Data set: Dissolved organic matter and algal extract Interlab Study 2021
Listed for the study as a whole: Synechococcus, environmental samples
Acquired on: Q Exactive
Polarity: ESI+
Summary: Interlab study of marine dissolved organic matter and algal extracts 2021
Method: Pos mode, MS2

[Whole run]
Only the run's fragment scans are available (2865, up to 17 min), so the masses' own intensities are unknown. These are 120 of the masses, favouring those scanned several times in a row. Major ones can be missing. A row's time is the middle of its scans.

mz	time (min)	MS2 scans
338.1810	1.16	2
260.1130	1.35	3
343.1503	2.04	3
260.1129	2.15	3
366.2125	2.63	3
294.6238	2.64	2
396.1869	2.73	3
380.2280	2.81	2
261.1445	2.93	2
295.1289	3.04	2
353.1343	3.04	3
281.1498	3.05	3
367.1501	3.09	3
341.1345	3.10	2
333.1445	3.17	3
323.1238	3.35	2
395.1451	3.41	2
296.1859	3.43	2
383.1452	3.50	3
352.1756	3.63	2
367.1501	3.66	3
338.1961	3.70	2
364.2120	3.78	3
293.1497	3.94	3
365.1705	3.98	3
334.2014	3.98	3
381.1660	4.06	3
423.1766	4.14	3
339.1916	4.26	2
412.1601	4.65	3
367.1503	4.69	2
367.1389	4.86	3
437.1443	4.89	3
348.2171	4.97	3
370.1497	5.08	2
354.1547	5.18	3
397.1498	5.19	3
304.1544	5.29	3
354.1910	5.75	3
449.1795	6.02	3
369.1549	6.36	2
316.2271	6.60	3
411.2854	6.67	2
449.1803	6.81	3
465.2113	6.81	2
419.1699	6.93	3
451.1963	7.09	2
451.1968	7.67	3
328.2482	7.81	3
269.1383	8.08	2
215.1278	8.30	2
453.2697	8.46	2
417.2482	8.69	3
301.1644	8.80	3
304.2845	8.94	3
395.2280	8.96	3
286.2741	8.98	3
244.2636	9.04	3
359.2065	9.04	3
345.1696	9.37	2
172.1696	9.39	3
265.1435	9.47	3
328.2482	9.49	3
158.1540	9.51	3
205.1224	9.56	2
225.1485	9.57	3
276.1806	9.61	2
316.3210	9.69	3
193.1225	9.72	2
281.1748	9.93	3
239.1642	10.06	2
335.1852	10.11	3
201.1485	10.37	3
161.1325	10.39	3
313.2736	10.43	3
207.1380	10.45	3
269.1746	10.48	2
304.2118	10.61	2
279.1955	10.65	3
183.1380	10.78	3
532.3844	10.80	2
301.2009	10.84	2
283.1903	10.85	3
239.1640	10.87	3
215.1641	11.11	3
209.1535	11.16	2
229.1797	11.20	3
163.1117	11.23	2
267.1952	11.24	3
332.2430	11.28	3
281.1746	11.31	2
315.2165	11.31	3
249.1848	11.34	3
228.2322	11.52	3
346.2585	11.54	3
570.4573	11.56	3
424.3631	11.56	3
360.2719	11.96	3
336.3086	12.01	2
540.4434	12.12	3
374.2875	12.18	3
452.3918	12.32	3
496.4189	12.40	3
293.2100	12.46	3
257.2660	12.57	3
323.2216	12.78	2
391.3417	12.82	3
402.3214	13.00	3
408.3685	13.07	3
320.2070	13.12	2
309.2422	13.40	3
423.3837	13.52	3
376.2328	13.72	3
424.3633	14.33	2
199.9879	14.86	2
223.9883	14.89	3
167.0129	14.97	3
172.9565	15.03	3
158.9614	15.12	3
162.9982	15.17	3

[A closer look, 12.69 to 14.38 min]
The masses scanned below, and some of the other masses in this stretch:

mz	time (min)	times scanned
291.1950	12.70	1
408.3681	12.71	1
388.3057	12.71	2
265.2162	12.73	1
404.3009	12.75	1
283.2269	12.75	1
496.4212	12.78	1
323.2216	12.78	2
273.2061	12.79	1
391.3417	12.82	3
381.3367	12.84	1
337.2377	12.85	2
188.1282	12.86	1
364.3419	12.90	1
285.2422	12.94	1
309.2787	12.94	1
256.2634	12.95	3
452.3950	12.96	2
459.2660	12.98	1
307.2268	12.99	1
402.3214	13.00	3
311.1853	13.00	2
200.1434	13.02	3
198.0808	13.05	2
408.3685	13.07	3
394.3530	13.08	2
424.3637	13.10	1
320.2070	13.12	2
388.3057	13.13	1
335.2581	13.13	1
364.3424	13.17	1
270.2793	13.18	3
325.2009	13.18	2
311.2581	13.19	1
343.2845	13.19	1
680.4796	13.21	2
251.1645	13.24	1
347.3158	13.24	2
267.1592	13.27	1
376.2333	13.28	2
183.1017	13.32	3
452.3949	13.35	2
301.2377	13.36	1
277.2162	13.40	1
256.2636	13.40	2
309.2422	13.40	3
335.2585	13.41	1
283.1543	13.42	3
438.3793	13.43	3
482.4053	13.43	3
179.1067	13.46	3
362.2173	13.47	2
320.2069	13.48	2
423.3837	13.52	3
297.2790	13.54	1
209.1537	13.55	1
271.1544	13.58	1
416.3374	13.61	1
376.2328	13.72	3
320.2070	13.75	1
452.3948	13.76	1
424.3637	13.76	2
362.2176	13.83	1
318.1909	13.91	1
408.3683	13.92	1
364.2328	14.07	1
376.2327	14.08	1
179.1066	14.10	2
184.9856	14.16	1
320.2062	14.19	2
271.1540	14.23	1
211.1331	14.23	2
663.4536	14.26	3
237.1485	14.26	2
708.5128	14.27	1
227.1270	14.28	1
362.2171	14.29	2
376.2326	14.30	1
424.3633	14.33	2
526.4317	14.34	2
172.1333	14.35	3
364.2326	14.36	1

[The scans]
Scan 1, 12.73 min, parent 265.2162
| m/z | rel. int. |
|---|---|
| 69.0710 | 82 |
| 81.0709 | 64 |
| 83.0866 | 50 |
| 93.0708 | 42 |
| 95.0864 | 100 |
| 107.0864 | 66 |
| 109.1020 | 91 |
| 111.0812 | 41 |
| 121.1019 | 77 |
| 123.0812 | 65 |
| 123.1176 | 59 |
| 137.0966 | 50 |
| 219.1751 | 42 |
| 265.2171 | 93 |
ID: Composition C17H29O2+; not identified further. Confidence 1.00.
Peak assignments:
  265.2171 = precursor
  219.1751 = C15H23O+ (C2H6O lost)
  137.0966 = C9H13O+ (C8H16O lost)
  123.1176 = C9H15+ (C8H14O2 lost)
  111.0812 = C7H11O+ (C10H18O lost)
  109.1020 = C8H13+ (C9H16O2 lost)
  107.0864 = C8H11+ (C9H18O2 lost)
  95.0864 = C7H11+ (C10H18O2 lost)
  93.0708 = C7H9+ (C10H20O2 lost)
  83.0866 = C6H11+ (C11H18O2 lost)
  81.0709 = C6H9+ (C11H20O2 lost)
  69.0710 = C5H9+ (C12H20O2 lost)

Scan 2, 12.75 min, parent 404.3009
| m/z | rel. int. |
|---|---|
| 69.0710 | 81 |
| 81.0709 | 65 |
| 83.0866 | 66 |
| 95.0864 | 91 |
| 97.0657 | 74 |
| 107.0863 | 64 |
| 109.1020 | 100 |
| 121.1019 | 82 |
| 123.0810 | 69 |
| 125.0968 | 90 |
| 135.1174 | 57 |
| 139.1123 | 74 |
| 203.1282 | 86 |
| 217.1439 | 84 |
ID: C21H42NO6+; most likely C21H38O6 as [M+NH4]+. No structure assigned. Confidence 0.91.
Peak assignments:
  217.1439 = C11H21O4+ (C10H21NO2 lost)
  203.1282 = C10H19O4+
  139.1123 = C9H15O+
  135.1174 = C10H15+
  125.0968 = C8H13O+
  109.1020 = C8H13+
  107.0863 = C8H11+
  97.0657 = C6H9O+
  95.0864 = C7H11+
  83.0866 = C6H11+
  81.0709 = C6H9+
  69.0710 = C5H9+

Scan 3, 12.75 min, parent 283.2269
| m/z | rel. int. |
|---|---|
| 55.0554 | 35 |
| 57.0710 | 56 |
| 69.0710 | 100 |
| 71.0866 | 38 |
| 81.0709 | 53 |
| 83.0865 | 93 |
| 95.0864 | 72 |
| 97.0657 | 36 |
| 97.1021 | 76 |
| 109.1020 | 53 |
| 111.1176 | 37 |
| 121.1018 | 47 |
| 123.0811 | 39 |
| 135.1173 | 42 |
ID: Tentatively the lipid MG 14:1 (C17H32O4, [M+H-H2O]+). Confidence 0.53.
Peak assignments:
  135.1173 = C10H15+ (C7H16O3 lost)
  111.1176 = C8H15+ (C9H16O3 lost)
  109.1020 = C8H13+ (C9H18O3 lost)
  97.1021 = C7H13+ (C10H18O3 lost)
  97.0657 = C6H9O+ (C11H22O2 lost)
  95.0864 = C7H11+ (C10H20O3 lost)
  83.0865 = C6H11+
  81.0709 = C6H9+
  71.0866 = C5H11+
  69.0710 = C5H9+
  57.0710 = C4H9+
  55.0554 = C4H7+

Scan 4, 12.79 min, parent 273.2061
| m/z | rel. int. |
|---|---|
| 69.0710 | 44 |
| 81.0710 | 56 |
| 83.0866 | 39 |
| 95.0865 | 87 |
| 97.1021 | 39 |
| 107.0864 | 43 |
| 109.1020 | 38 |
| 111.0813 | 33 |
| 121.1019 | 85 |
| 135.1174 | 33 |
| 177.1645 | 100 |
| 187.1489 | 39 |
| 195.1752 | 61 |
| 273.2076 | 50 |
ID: Composition C15H29O4+; not identified further. Confidence 1.00.
Peak assignments:
  273.2076 = precursor
  195.1752 = C13H23O+ (C2H6O3 lost)
  187.1489 = C14H19+
  177.1645 = C13H21+
  135.1174 = C10H15+
  111.0813 = C7H11O+ (C8H18O3 lost)
  109.1020 = C8H13+ (C7H16O4 lost)
  107.0864 = C8H11+
  97.1021 = C7H13+ (C8H16O4 lost)
  95.0865 = C7H11+ (C8H18O4 lost)
  83.0866 = C6H11+ (C9H18O4 lost)
  81.0710 = C6H9+ (C9H20O4 lost)
  69.0710 = C5H9+

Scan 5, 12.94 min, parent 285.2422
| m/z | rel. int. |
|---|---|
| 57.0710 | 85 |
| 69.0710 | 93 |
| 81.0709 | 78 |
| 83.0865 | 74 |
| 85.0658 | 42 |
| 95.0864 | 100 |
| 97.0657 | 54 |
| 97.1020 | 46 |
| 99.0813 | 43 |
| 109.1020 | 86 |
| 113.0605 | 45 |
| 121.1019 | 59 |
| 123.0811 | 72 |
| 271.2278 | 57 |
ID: C17H33O3+; most likely C17H32O3 as [M+H]+. No structure assigned. Confidence 0.91.
Candidates for C17H32O3 [M+H]+, with the chance of each:
  0.31 methyl 9-oxo-hexadecanoate, CCCCCCCC(=O)CCCCCCCC(=O)OC
  0.08 methyl 12-oxohexadecanoate, CCCCC(=O)CCCCCCCCCCC(=O)OC
  0.61 none of these
Peak assignments:
  271.2278 = C16H31O3+ (CH2 lost)
  113.0605 = C6H9O2+ (C11H24O lost)
  109.1020 = C8H13+ (C9H20O3 lost)
  99.0813 = C6H11O+ (C11H22O2 lost)
  97.1020 = C7H13+ (C10H20O3 lost)
  97.0657 = C6H9O+ (C11H24O2 lost)
  95.0864 = C7H11+ (C10H22O3 lost)
  85.0658 = C5H9O+
  83.0865 = C6H11+
  81.0709 = C6H9+
  69.0710 = C5H9+
  57.0710 = C4H9+

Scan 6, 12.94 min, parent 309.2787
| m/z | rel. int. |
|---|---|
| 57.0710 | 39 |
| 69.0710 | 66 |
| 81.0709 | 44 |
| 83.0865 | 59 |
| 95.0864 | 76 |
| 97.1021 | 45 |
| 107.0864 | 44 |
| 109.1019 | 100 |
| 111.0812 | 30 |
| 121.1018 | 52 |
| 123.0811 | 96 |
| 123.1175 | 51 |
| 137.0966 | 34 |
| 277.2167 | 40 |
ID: Composition C20H37O2+; not identified further. Confidence 1.00.
Peak assignments:
  137.0966 = C9H13O+ (C11H24O lost)
  123.1175 = C9H15+ (C11H22O2 lost)
  111.0812 = C7H11O+ (C13H26O lost)
  109.1019 = C8H13+
  107.0864 = C8H11+
  97.1021 = C7H13+
  95.0864 = C7H11+
  83.0865 = C6H11+
  81.0709 = C6H9+
  69.0710 = C5H9+
  57.0710 = C4H9+

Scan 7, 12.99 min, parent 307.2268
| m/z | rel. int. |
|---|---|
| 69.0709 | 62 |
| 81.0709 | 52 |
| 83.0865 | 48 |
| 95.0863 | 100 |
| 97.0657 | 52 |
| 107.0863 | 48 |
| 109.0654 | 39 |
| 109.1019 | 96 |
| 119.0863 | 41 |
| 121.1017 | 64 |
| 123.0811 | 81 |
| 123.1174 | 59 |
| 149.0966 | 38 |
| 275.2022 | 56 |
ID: Composition C19H31O3+; not identified further. Confidence 1.00.
Peak assignments:
  275.2022 = C18H27O2+ (CH4O lost)
  149.0966 = C10H13O+ (C9H18O2 lost)
  123.1174 = C9H15+ (C10H16O3 lost)
  119.0863 = C9H11+ (C10H20O3 lost)
  109.1019 = C8H13+ (C11H18O3 lost)
  109.0654 = C7H9O+ (C12H22O2 lost)
  107.0863 = C8H11+
  97.0657 = C6H9O+
  95.0863 = C7H11+
  83.0865 = C6H11+
  81.0709 = C6H9+
  69.0709 = C5H9+

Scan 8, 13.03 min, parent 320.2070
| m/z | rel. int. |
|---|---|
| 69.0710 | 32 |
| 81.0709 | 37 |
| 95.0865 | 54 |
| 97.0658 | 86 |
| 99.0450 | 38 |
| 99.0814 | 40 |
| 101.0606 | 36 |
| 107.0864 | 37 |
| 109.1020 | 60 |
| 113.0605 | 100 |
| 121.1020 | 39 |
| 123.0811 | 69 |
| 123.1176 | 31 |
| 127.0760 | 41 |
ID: C15H30NO6+; most likely C15H26O6 as [M+NH4]+. No structure assigned. Confidence 0.94.
Candidates for C15H26O6 [M+NH4]+, with the chance of each:
  0.21 CC1(C)OCC(C2OC(C)(C)OC2C2COC(C)(C)O2)O1
  0.79 none of these
Peak assignments:
  127.0760 = C7H11O2+ (C8H19NO4 lost)
  123.1176 = C9H15+ (C6H15NO6 lost)
  113.0605 = C6H9O2+
  109.1020 = C8H13+
  107.0864 = C8H11+
  101.0606 = C5H9O2+
  99.0814 = C6H11O+
  99.0450 = C5H7O2+
  97.0658 = C6H9O+
  95.0865 = C7H11+
  81.0709 = C6H9+
  69.0710 = C5H9+

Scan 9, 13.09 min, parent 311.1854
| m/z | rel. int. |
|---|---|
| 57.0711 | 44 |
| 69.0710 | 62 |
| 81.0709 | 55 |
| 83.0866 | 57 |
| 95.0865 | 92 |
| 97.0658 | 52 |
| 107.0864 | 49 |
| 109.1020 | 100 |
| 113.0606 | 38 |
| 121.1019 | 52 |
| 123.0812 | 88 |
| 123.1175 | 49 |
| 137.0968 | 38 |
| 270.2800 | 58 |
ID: Best ion formula, uncertain: C17H27O5+. The call may need more than this one scan. Confidence 0.59.
Peak assignments:
  137.0968 = C9H13O+ (C8H14O4 lost)
  123.1175 = C9H15+ (C8H12O5 lost)
  113.0606 = C6H9O2+ (C11H18O3 lost)
  109.1020 = C8H13+
  107.0864 = C8H11+
  97.0658 = C6H9O+
  95.0865 = C7H11+
  83.0866 = C6H11+
  81.0709 = C6H9+
  69.0710 = C5H9+
  57.0711 = C4H9+

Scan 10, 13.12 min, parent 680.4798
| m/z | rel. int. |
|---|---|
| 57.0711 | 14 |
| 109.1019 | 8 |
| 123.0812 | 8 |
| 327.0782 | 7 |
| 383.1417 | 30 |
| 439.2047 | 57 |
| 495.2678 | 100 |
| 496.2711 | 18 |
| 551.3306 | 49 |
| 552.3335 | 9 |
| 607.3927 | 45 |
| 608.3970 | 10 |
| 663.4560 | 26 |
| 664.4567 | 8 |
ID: [M+NH4]+ of C42H63O4P, probably Tris(2,4-di-tert-butylphenyl)phosphate, CC(C)(C)c1ccc(OP(=O)(Oc2ccc(C(C)(C)C)cc2C(C)(C)C)Oc2ccc(C(C)(C)C)cc2C(C)(C)C)c(C(C)(C)C)c1. Confidence 0.83. Likely class: Organic phosphoric acids and derivatives.
Candidates for C42H63O4P [M+NH4]+, with the chance of each:
  0.83 Tris(2,4-di-tert-butylphenyl)phosphate, CC(C)(C)c1ccc(OP(=O)(Oc2ccc(C(C)(C)C)cc2C(C)(C)C)Oc2ccc(C(C)(C)C)cc2C(C)(C)C)c(C(C)(C)C)c1
  0.17 none of these
Peak assignments:
  663.4560 = C42H64O4P+ (NH3 lost)
  551.3306 = C34H48O4P+ (C8H19N lost)
  495.2678 = C30H40O4P+ (C12H27N lost)
  109.1019 = C8H13+
  57.0711 = C4H9+

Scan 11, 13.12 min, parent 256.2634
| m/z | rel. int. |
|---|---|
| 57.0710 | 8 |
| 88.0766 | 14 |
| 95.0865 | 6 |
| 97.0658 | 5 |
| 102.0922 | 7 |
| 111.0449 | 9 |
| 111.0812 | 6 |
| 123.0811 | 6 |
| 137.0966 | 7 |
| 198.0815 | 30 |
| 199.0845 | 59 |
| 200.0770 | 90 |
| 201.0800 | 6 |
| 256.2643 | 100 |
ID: Best ion formula, uncertain: C16H34NO+. The call may need more than this one scan.

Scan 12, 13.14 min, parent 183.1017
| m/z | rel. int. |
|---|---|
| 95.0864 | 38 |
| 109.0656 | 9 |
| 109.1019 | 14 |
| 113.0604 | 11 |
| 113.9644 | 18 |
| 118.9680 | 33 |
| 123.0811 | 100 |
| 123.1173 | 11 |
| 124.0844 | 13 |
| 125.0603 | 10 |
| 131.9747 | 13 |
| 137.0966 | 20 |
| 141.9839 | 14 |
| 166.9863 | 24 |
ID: C10H15O3+; most likely C10H14O3 as [M+H]+. No structure assigned. Confidence 0.83.
Peak assignments:
  137.0966 = C9H13O+ (CH2O2 lost)
  125.0603 = C7H9O2+ (C3H6O lost)
  113.0604 = C6H9O2+ (C4H6O lost)
  109.1019 = C8H13+ (C2H2O3 lost)
  109.0656 = C7H9O+ (C3H6O2 lost)
  95.0864 = C7H11+ (C3H4O3 lost)

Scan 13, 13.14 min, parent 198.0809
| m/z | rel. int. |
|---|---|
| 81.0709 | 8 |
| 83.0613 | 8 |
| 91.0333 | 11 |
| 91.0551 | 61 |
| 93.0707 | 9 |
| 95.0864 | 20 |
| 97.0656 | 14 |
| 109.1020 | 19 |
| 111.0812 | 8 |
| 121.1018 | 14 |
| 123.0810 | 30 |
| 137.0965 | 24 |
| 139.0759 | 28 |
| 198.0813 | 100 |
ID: Best ion formula, uncertain: C7H12N5S+. A better scan would help confirm this.

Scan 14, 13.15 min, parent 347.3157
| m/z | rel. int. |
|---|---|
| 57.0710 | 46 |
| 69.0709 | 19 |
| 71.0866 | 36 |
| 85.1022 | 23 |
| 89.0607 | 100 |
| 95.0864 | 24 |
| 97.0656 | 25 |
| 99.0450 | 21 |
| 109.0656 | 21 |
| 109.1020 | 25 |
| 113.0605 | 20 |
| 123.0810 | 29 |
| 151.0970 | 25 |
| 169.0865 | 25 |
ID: C20H43O4+; most likely C20H42O4 as [M+H]+. No structure assigned. Confidence 0.94. Likely class: Organooxygen compounds.
Candidates for C20H42O4 [M+H]+, with the chance of each:
  0.52 2-[2-(2-tetradecoxyethoxy)ethoxy]ethanol, CCCCCCCCCCCCCCOCCOCCOCCO
  0.48 none of these
Peak assignments:
  151.0970 = C6H15O4+ (C14H28 lost)
  113.0605 = C6H9O2+
  109.1020 = C8H13+
  109.0656 = C7H9O+
  99.0450 = C5H7O2+
  97.0656 = C6H9O+
  95.0864 = C7H11+
  85.1022 = C6H13+
  71.0866 = C5H11+
  69.0709 = C5H9+
  57.0710 = C4H9+

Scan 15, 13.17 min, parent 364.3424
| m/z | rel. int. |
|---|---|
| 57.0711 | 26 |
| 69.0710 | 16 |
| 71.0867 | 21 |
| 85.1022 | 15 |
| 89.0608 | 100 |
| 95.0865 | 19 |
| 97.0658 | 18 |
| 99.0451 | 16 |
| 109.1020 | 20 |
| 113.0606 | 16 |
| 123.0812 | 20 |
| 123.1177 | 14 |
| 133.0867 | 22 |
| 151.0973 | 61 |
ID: Appears at about the same time as scan 14, and the two masses fit one molecule, C20H42O4, as [M+H]+ there and [M+NH4]+ here. That would make the ion C20H46NO4+.
Candidates for C20H42O4 [M+NH4]+, with the chance of each:
  0.28 2-[2-(2-tetradecoxyethoxy)ethoxy]ethanol, CCCCCCCCCCCCCCOCCOCCOCCO
  0.04 2-[2-(2-tetradecan-2-yloxyethoxy)ethoxy]ethanol, CCCCCCCCCCCCC(C)OCCOCCOCCO
  0.68 none of these
Peak assignments:
  151.0973 = C6H15O4+
  123.1177 = C9H15+
  113.0606 = C6H9O2+
  109.1020 = C8H13+
  99.0451 = C5H7O2+
  97.0658 = C6H9O+
  95.0865 = C7H11+
  85.1022 = C6H13+
  71.0867 = C5H11+
  69.0710 = C5H9+
  57.0711 = C4H9+

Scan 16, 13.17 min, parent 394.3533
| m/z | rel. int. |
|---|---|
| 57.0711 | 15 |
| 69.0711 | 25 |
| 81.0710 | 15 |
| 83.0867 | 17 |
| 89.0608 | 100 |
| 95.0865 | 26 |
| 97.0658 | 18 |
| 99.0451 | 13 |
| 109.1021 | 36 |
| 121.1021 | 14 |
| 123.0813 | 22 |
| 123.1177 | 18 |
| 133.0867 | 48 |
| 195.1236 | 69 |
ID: C21H48NO5+; most likely C21H44O5 as [M+NH4]+. No structure assigned. Confidence 0.86. Likely class: Organooxygen compounds. A better scan would help confirm this.
Candidates for C21H44O5 [M+NH4]+, with the chance of each:
  0.10 2-[2-[2-(2-tridecoxyethoxy)ethoxy]ethoxy]ethanol, CCCCCCCCCCCCCOCCOCCOCCOCCO
  0.05 2-[2-[2-(2-tridecan-7-yloxyethoxy)ethoxy]ethoxy]ethanol, CCCCCCC(CCCCCC)OCCOCCOCCOCCO
  0.04 CCCCCCCCCCCC(C)OCCOCCOCCOCCO (in silico)
  0.81 none of these
Peak assignments:
  195.1236 = C8H19O5+ (C13H29N lost)
  123.1177 = C9H15+
  109.1021 = C8H13+
  99.0451 = C5H7O2+
  97.0658 = C6H9O+
  95.0865 = C7H11+
  83.0867 = C6H11+
  81.0710 = C6H9+
  69.0711 = C5H9+
  57.0711 = C4H9+

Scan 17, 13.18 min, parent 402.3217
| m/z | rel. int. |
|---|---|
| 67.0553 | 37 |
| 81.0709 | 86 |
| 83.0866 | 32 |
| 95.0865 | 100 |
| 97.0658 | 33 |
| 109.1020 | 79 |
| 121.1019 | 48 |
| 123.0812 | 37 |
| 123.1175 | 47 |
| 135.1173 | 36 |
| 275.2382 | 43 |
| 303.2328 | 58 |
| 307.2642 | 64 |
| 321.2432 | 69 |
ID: C22H44NO5+; most likely C22H40O5 as [M+NH4]+. No structure assigned. Confidence 0.73.
Peak assignments:
  307.2642 = C20H35O2+
  275.2382 = C19H31O+
  135.1173 = C10H15+
  123.1175 = C9H15+
  109.1020 = C8H13+
  97.0658 = C6H9O+
  95.0865 = C7H11+
  83.0866 = C6H11+
  81.0709 = C6H9+
  67.0553 = C5H7+

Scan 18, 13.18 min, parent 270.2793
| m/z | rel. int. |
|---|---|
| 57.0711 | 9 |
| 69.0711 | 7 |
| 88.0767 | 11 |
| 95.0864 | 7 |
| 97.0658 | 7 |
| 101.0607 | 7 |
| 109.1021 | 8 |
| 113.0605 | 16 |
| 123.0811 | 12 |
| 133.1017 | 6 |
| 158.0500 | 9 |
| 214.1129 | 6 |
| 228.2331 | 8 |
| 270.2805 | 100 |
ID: C17H36NO+; most likely C17H35NO as [M+H]+. No structure assigned. Confidence 0.86.
Peak assignments:
  270.2805 = precursor
  228.2331 = C14H30NO+ (C3H6 lost)
  109.1021 = C8H13+
  97.0658 = C6H9O+
  95.0864 = C7H11+
  88.0767 = C4H10NO+ (C13H26 lost)
  69.0711 = C5H9+
  57.0711 = C4H9+

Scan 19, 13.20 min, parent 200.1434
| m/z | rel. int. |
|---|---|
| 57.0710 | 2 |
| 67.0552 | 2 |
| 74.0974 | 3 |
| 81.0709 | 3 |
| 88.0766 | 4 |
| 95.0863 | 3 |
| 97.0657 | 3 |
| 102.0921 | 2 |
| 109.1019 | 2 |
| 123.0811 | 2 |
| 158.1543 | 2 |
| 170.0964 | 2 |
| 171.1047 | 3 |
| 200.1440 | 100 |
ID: Best ion formula, uncertain: C14H18N+. The call may need more than this one scan.

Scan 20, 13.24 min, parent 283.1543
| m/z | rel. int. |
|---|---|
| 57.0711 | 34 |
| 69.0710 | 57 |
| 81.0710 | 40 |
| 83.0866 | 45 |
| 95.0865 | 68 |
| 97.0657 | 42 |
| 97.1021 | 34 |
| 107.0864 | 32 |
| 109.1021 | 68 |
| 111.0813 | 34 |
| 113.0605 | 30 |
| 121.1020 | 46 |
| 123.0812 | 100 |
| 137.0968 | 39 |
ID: C15H23O5+; most likely C15H22O5 as [M+H]+. No structure assigned. Confidence 0.79.
Peak assignments:
  137.0968 = C9H13O+ (C6H10O4 lost)
  113.0605 = C6H9O2+ (C9H14O3 lost)
  111.0813 = C7H11O+ (C8H12O4 lost)
  109.1021 = C8H13+ (C7H10O5 lost)
  107.0864 = C8H11+ (C7H12O5 lost)
  97.1021 = C7H13+ (C8H10O5 lost)
  97.0657 = C6H9O+ (C9H14O4 lost)
  95.0865 = C7H11+ (C8H12O5 lost)
  83.0866 = C6H11+
  81.0710 = C6H9+
  69.0710 = C5H9+
  57.0711 = C4H9+

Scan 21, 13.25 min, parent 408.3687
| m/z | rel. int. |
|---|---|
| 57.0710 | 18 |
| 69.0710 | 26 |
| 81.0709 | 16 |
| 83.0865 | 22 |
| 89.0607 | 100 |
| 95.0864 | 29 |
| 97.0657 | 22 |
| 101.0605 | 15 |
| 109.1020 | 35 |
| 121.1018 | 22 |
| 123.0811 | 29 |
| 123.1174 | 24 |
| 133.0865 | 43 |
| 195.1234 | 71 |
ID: [M+NH4]+ of C22H46O5; a weak lead is 2-[2-[2-(2-tetradecoxyethoxy)ethoxy]ethoxy]ethanol, CCCCCCCCCCCCCCOCCOCCOCCOCCO or something close to it. Confidence 0.55. Likely class: Organooxygen compounds. A better scan would help confirm this.
Peak assignments:
  195.1234 = C8H19O5+
  123.1174 = C9H15+
  109.1020 = C8H13+
  101.0605 = C5H9O2+
  97.0657 = C6H9O+
  95.0864 = C7H11+
  83.0865 = C6H11+
  81.0709 = C6H9+
  69.0710 = C5H9+
  57.0710 = C4H9+

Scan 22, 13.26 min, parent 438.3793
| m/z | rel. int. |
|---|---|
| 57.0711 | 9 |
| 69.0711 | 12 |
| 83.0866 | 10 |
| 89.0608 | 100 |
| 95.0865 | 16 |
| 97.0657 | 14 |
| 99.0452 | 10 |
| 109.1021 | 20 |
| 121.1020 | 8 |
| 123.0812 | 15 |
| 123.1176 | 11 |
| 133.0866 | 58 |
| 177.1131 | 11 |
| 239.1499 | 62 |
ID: C23H52NO6+; most likely C23H48O6 as [M+NH4]+. No structure assigned. Confidence 0.87. Likely class: Organooxygen compounds. A better scan would help confirm this.
Candidates for C23H48O6 [M+NH4]+, with the chance of each:
  0.17 2-[2-[2-[2-(2-tridecoxyethoxy)ethoxy]ethoxy]ethoxy]ethanol, CCCCCCCCCCCCCOCCOCCOCCOCCOCCO
  0.04 CCCCCCCCCCCC(C)OCCOCCOCCOCCOCCO (in silico)
  0.79 none of these
Peak assignments:
  239.1499 = C10H23O6+ (C13H29N lost)
  123.1176 = C9H15+
  109.1021 = C8H13+
  99.0452 = C5H7O2+
  97.0657 = C6H9O+
  95.0865 = C7H11+
  83.0866 = C6H11+
  69.0711 = C5H9+
  57.0711 = C4H9+

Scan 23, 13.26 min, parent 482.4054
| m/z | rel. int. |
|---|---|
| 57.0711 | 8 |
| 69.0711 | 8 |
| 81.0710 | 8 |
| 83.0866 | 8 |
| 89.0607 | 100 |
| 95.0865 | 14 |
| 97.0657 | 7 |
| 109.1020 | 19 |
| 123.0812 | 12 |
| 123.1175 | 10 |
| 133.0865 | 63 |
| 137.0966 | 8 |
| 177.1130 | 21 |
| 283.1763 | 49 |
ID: C25H56NO7+; most likely C25H52O7 as [M+NH4]+. No structure assigned. Confidence 0.84.
Candidates for C25H52O7 [M+NH4]+, with the chance of each:
  0.13 CCCCCCCCCCCCCOCCOCCOCCOCCOCCOCCO
  0.07 CCCCCCCCCCCC(C)OCCOCCOCCOCCOCCOCCO (in silico)
  0.80 none of these
Peak assignments:
  283.1763 = C12H27O7+ (C13H29N lost)
  137.0966 = C9H13O+
  123.1175 = C9H15+
  109.1020 = C8H13+
  97.0657 = C6H9O+
  95.0865 = C7H11+
  83.0866 = C6H11+
  81.0710 = C6H9+
  69.0711 = C5H9+
  57.0711 = C4H9+

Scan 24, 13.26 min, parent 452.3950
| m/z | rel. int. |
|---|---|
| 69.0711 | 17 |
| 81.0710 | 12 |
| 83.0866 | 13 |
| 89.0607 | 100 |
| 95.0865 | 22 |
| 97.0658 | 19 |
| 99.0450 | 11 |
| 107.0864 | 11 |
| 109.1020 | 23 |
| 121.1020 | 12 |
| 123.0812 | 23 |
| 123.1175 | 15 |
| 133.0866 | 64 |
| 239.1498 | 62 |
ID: [M+NH4]+ of C24H50O6; a weak lead is CCCCCCCCCCCCCCOCCOCCOCCOCCOCCO or something close to it. Confidence 0.68. Likely class: Organooxygen compounds. A better scan would help confirm this.
Peak assignments:
  239.1498 = C10H23O6+
  123.1175 = C9H15+
  109.1020 = C8H13+
  107.0864 = C8H11+
  99.0450 = C5H7O2+
  97.0658 = C6H9O+
  95.0865 = C7H11+
  83.0866 = C6H11+
  81.0710 = C6H9+
  69.0711 = C5H9+

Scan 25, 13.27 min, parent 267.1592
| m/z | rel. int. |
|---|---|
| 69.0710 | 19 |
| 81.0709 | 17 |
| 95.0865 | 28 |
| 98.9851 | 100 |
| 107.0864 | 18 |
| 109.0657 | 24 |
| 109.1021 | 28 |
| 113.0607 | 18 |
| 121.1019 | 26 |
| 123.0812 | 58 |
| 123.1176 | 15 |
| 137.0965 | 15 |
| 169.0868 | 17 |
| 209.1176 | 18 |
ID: Composition C15H23O4+; not identified further. Confidence 0.99.
Peak assignments:
  209.1176 = C12H17O3+ (C3H6O lost)
  169.0868 = C9H13O3+ (C6H10O lost)
  137.0965 = C9H13O+ (C6H10O3 lost)
  123.1176 = C9H15+ (C6H8O4 lost)
  113.0607 = C6H9O2+ (C9H14O2 lost)
  109.1021 = C8H13+ (C7H10O4 lost)
  109.0657 = C7H9O+ (C8H14O3 lost)
  107.0864 = C8H11+ (C7H12O4 lost)
  95.0865 = C7H11+ (C8H12O4 lost)
  81.0709 = C6H9+ (C9H14O4 lost)
  69.0710 = C5H9+ (C10H14O4 lost)

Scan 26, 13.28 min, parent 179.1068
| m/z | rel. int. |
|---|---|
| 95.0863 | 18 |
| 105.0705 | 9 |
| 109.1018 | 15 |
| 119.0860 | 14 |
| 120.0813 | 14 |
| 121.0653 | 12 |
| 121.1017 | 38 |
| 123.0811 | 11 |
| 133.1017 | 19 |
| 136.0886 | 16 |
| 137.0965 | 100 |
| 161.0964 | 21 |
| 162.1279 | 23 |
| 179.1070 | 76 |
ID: Precursor loses H2O to 161.0964, C2H2O to 137.0965, C2H4O2 to 119.0860. Small ions: 121.0653 C8H9O+, 120.0813 C8H10N+, 119.0860 C9H11+, 109.1018 C8H13+, 105.0705 C8H9+, 95.0863 C7H11+.

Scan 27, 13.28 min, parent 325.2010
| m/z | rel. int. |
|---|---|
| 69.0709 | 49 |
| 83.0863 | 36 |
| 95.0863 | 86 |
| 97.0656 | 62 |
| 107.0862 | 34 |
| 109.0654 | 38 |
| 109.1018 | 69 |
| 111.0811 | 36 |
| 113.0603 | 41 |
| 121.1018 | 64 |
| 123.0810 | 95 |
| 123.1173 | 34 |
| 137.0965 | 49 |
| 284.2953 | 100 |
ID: Best ion formula, uncertain: C18H29O5+. The call may need more than this one scan. Confidence 0.56.
Peak assignments:
  137.0965 = C9H13O+ (C9H16O4 lost)
  123.1173 = C9H15+
  113.0603 = C6H9O2+
  111.0811 = C7H11O+
  109.1018 = C8H13+
  109.0654 = C7H9O+
  107.0862 = C8H11+
  97.0656 = C6H9O+
  95.0863 = C7H11+
  83.0863 = C6H11+
  69.0709 = C5H9+

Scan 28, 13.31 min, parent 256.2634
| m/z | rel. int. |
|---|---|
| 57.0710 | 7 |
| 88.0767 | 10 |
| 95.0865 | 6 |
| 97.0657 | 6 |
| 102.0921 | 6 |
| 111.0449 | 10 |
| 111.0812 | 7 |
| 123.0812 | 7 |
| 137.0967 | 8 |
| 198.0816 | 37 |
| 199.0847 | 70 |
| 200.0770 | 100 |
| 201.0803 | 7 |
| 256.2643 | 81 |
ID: Best ion formula, uncertain: C16H34NO+. The call may need more than this one scan. Much of the strong signal is not assigned to this ion.

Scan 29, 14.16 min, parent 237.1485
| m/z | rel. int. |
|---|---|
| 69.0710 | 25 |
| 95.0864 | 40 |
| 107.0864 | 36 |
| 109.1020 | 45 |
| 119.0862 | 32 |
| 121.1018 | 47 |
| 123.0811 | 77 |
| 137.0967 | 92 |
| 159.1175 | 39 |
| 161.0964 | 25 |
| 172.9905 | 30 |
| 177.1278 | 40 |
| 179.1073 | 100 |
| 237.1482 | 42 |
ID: Composition C14H21O3+; not identified further. Confidence 1.00.
Candidates for C14H20O3 [M+H]+, with the chance of each:
  0.14 CC(=O)C=C(C)C12OOC(C=C1C)CC2(C)C
  0.05 CC(=O)C=C(C)C12OC1(C)C1OC1CC2(C)C
  0.81 none of these
Peak assignments:
  237.1482 = precursor
  179.1073 = C11H15O2+ (C3H6O lost)
  177.1278 = C12H17O+ (C2H4O2 lost)
  161.0964 = C11H13O+ (C3H8O2 lost)
  159.1175 = C12H15+ (C2H6O3 lost)
  137.0967 = C9H13O+ (C5H8O2 lost)
  119.0862 = C9H11+ (C5H10O3 lost)
  109.1020 = C8H13+ (C6H8O3 lost)
  107.0864 = C8H11+ (C6H10O3 lost)
  95.0864 = C7H11+ (C7H10O3 lost)
  69.0710 = C5H9+ (C9H12O3 lost)

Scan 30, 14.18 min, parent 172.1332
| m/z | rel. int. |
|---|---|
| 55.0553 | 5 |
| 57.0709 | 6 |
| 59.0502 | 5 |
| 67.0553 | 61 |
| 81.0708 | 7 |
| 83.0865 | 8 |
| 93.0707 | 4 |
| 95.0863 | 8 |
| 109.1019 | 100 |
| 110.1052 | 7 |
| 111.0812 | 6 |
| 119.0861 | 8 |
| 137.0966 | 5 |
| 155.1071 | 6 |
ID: Composition C9H18NO2+; not identified further. Confidence 1.00.
Peak assignments:
  155.1071 = C9H15O2+ (NH3 lost)
  137.0966 = C9H13O+ (H2O + NH3 lost)
  119.0861 = C9H11+ (2 H2O + NH3 lost)
  111.0812 = C7H11O+ (C2H7NO lost)
  109.1019 = C8H13+ (CH5NO2 lost)
  95.0863 = C7H11+ (C2H7NO2 lost)
  83.0865 = C6H11+ (C3H7NO2 lost)
  81.0708 = C6H9+ (C3H9NO2 lost)
  67.0553 = C5H7+ (C4H11NO2 lost)
  59.0502 = C3H7O+ (C6H11NO lost)
  57.0709 = C4H9+ (C5H9NO2 lost)
  55.0553 = C4H7+ (C5H11NO2 lost)

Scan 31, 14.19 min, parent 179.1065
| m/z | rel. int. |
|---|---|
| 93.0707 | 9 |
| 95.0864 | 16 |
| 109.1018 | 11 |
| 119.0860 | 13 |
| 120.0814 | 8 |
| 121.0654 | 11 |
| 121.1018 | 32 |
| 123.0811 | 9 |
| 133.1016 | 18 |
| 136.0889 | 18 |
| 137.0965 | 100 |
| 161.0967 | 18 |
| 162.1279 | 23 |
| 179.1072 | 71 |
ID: Composition C11H15O2+; not identified further. Confidence 1.00.
Peak assignments:
  179.1072 = precursor
  161.0967 = C11H13O+ (H2O lost)
  137.0965 = C9H13O+ (C2H2O lost)
  136.0889 = C9H12O+•
  121.0654 = C8H9O+ (C3H6O lost)
  119.0860 = C9H11+ (C2H4O2 lost)
  109.1018 = C8H13+ (C3H2O2 lost)
  95.0864 = C7H11+ (C4H4O2 lost)
  93.0707 = C7H9+ (C4H6O2 lost)

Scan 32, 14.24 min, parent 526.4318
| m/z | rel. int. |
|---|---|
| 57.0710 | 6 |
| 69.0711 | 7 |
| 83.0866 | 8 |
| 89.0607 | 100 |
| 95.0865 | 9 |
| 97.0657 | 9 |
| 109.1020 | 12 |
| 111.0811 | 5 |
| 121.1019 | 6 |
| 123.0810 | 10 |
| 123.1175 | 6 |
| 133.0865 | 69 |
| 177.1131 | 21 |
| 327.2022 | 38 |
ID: C27H60NO8+; most likely C27H56O8 as [M+NH4]+. No structure assigned. Confidence 0.93.
Candidates for C27H56O8 [M+NH4]+, with the chance of each:
  0.19 CCCCCCCCCCCCCOCCOCCOCCOCCOCCOCCOCCO
  0.10 CCCCCCCCCCCC(C)OCCOCCOCCOCCOCCOCCOCCO (in silico)
  0.71 none of these
Peak assignments:
  123.1175 = C9H15+
  111.0811 = C7H11O+
  109.1020 = C8H13+
  97.0657 = C6H9O+
  95.0865 = C7H11+
  83.0866 = C6H11+
  69.0711 = C5H9+
  57.0710 = C4H9+

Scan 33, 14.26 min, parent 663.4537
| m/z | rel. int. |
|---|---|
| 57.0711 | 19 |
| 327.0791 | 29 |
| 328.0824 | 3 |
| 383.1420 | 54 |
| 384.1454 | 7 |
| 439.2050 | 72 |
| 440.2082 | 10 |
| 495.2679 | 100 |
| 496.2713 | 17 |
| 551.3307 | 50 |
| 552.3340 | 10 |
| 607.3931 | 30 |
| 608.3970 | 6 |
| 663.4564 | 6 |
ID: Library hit: Tris(2,4-di-tert-butylphenyl)phosphate; C42H63O4P; [M+H]+; CC(C)(C)c1ccc(OP(=O)(Oc2ccc(C(C)(C)C)cc2C(C)(C)C)Oc2ccc(C(C)(C)C)cc2C(C)(C)C)c(C(C)(C)C)c1.
Peak assignments:
  663.4564 = precursor
  551.3307 = C34H48O4P+ (C8H16 lost)
  495.2679 = C30H40O4P+ (C12H24 lost)
  439.2050 = C26H32O4P+
  383.1420 = C22H24O4P+

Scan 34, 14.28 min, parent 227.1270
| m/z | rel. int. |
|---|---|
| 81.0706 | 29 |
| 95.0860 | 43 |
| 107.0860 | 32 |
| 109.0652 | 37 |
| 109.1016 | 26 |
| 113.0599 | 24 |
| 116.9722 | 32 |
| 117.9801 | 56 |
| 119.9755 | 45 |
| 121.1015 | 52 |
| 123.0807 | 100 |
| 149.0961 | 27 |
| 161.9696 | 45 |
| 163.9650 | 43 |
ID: C12H19O4+; most likely C12H18O4 as [M+H]+. No structure assigned. Confidence 0.94.
Peak assignments:
  149.0961 = C10H13O+ (C2H6O3 lost)
  113.0599 = C6H9O2+ (C6H10O2 lost)
  109.1016 = C8H13+ (C4H6O4 lost)
  109.0652 = C7H9O+ (C5H10O3 lost)
  107.0860 = C8H11+ (C4H8O4 lost)
  95.0860 = C7H11+ (C5H8O4 lost)
  81.0706 = C6H9+ (C6H10O4 lost)

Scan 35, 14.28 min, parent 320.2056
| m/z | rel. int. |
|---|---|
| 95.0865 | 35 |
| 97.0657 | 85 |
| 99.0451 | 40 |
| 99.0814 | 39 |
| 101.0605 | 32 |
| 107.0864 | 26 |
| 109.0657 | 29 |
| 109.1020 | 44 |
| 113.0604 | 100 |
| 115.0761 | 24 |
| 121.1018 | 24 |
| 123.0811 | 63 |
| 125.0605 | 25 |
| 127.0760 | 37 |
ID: C15H30NO6+; most likely C15H26O6 as [M+NH4]+. No structure assigned. Confidence 0.96.
Candidates for C15H26O6 [M+NH4]+, with the chance of each:
  0.21 CC1(C)OCC(C2OC(C)(C)OC2C2COC(C)(C)O2)O1
  0.79 none of these
Peak assignments:
  127.0760 = C7H11O2+ (C8H19NO4 lost)
  125.0605 = C7H9O2+
  115.0761 = C6H11O2+
  113.0604 = C6H9O2+
  109.1020 = C8H13+
  109.0657 = C7H9O+
  107.0864 = C8H11+
  101.0605 = C5H9O2+
  99.0814 = C6H11O+
  99.0451 = C5H7O2+
  97.0657 = C6H9O+
  95.0865 = C7H11+

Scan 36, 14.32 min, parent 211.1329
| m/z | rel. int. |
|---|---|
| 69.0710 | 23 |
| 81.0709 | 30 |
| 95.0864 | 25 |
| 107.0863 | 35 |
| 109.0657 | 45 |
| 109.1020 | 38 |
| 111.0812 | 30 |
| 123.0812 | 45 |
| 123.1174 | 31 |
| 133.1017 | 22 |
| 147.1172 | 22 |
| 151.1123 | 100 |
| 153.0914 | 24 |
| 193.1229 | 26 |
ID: C12H19O3+; most likely C12H18O3 as [M+H]+. No structure assigned. Confidence 0.86.
Peak assignments:
  193.1229 = C12H17O2+ (H2O lost)
  153.0914 = C9H13O2+ (C3H6O lost)
  151.1123 = C10H15O+ (C2H4O2 lost)
  147.1172 = C11H15+ (CH2O2 + H2O lost)
  123.1174 = C9H15+ (C3H4O3 lost)
  111.0812 = C7H11O+ (C5H8O2 lost)
  109.1020 = C8H13+ (C4H6O3 lost)
  109.0657 = C7H9O+ (C5H10O2 lost)
  107.0863 = C8H11+ (C4H8O3 lost)
  95.0864 = C7H11+ (C5H8O3 lost)
  81.0709 = C6H9+ (C6H10O3 lost)
  69.0710 = C5H9+ (C7H10O3 lost)

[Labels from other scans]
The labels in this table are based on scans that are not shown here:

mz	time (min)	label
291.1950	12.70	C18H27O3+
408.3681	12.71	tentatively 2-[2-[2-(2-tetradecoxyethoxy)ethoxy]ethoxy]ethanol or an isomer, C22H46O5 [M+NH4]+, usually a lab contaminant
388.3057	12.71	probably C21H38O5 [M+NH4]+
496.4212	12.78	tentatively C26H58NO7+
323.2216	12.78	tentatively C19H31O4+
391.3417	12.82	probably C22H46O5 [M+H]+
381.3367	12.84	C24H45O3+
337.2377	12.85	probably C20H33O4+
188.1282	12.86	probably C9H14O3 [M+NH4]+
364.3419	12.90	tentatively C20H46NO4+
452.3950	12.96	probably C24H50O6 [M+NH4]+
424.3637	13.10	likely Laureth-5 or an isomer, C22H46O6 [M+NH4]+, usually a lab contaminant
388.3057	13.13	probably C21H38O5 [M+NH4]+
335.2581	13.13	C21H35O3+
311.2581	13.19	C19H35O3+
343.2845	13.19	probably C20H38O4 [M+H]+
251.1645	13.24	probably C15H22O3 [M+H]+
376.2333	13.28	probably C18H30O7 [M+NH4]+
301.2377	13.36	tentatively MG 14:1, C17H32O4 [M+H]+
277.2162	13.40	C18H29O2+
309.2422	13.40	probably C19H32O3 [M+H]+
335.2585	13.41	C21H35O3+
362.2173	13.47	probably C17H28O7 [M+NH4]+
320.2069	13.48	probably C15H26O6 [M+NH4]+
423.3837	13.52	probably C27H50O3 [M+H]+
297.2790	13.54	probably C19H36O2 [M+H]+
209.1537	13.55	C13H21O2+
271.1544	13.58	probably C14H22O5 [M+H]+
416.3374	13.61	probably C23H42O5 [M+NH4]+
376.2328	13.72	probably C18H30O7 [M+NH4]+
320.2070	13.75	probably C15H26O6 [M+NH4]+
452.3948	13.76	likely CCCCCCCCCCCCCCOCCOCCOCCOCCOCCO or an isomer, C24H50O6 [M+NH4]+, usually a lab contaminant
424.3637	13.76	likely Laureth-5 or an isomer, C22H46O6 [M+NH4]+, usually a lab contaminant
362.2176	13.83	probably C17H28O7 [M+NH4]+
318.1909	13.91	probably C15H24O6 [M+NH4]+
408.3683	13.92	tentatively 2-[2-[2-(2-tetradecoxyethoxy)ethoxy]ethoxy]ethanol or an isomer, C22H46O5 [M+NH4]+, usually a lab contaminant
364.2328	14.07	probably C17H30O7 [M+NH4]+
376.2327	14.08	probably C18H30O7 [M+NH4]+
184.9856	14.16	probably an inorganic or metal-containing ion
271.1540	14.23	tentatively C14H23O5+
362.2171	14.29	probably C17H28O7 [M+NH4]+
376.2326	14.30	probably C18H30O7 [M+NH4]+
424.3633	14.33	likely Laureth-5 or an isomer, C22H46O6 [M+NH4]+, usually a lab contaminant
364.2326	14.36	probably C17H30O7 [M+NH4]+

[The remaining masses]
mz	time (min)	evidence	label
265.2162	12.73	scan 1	C17H29O2+
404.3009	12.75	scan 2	probably C21H38O6 [M+NH4]+
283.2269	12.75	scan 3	tentatively MG 14:1, C17H32O4 [M+H-H2O]+
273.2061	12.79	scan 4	C15H29O4+
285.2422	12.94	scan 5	probably C17H32O3 [M+H]+
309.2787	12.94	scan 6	C20H37O2+
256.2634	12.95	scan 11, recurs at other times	tentatively C16H34NO+ (perhaps background, or a peak's tail)
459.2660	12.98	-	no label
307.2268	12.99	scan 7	C19H31O3+
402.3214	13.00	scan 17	probably C22H40O5 [M+NH4]+
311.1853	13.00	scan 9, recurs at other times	tentatively C17H27O5+ (perhaps background, or a peak's tail)
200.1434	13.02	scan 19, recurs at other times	tentatively C14H18N+ (perhaps background, or a peak's tail)
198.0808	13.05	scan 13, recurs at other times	tentatively C7H12N5S+ (perhaps background, or a peak's tail)
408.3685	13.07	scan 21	tentatively 2-[2-[2-(2-tetradecoxyethoxy)ethoxy]ethoxy]ethanol or an isomer, C22H46O5 [M+NH4]+, usually a lab contaminant
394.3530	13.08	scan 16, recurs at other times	probably C21H44O5 [M+NH4]+ (perhaps background, or a peak's tail)
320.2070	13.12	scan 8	probably C15H26O6 [M+NH4]+
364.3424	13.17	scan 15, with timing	probably [M+NH4]+ of the molecule that gives 347.3158 (C20H42O4)
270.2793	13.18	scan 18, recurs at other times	probably C17H35NO [M+H]+ (perhaps background, or a peak's tail)
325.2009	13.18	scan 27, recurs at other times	tentatively C18H29O5+ (perhaps background, or a peak's tail)
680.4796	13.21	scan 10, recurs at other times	likely Tris(2,4-di-tert-butylphenyl)phosphate, C42H63O4P [M+NH4]+, usually a lab contaminant (perhaps background, or a peak's tail)
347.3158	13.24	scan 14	probably C20H42O4 [M+H]+
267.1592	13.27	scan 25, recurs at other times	C15H23O4+ (perhaps background, or a peak's tail)
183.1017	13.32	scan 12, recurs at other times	probably C10H14O3 [M+H]+ (perhaps background, or a peak's tail)
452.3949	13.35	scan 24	tentatively CCCCCCCCCCCCCCOCCOCCOCCOCCOCCO or an isomer, C24H50O6 [M+NH4]+, usually a lab contaminant
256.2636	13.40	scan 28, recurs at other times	tentatively C16H34NO+ (the spectrum may be mixed) (perhaps background, or a peak's tail)
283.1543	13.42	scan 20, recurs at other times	probably C15H22O5 [M+H]+ (perhaps background, or a peak's tail)
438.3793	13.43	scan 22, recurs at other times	probably C23H48O6 [M+NH4]+ (perhaps background, or a peak's tail)
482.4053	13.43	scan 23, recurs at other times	probably C25H52O7 [M+NH4]+ (perhaps background, or a peak's tail)
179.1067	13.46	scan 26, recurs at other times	no label (perhaps background, or a peak's tail)
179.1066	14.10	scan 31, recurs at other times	C11H15O2+ (perhaps background, or a peak's tail)
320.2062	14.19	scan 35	probably C15H26O6 [M+NH4]+
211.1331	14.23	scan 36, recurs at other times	probably C12H18O3 [M+H]+ (perhaps background, or a peak's tail)
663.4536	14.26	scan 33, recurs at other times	putatively Tris(2,4-di-tert-butylphenyl)phosphate, C42H63O4P [M+H]+, usually a lab contaminant (perhaps background, or a peak's tail)
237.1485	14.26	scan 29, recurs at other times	C14H21O3+ (perhaps background, or a peak's tail)
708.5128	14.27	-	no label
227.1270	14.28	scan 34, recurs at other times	probably C12H18O4 [M+H]+ (perhaps background, or a peak's tail)
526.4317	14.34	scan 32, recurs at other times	probably C27H56O8 [M+NH4]+ (perhaps background, or a peak's tail)
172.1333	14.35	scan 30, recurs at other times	C9H18NO2+ (perhaps background, or a peak's tail)

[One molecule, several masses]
- At 13.24 min, 2 masses probably come from one molecule, C20H42O4: 347.3158 [M+H]+ and 364.3424 [M+NH4]+.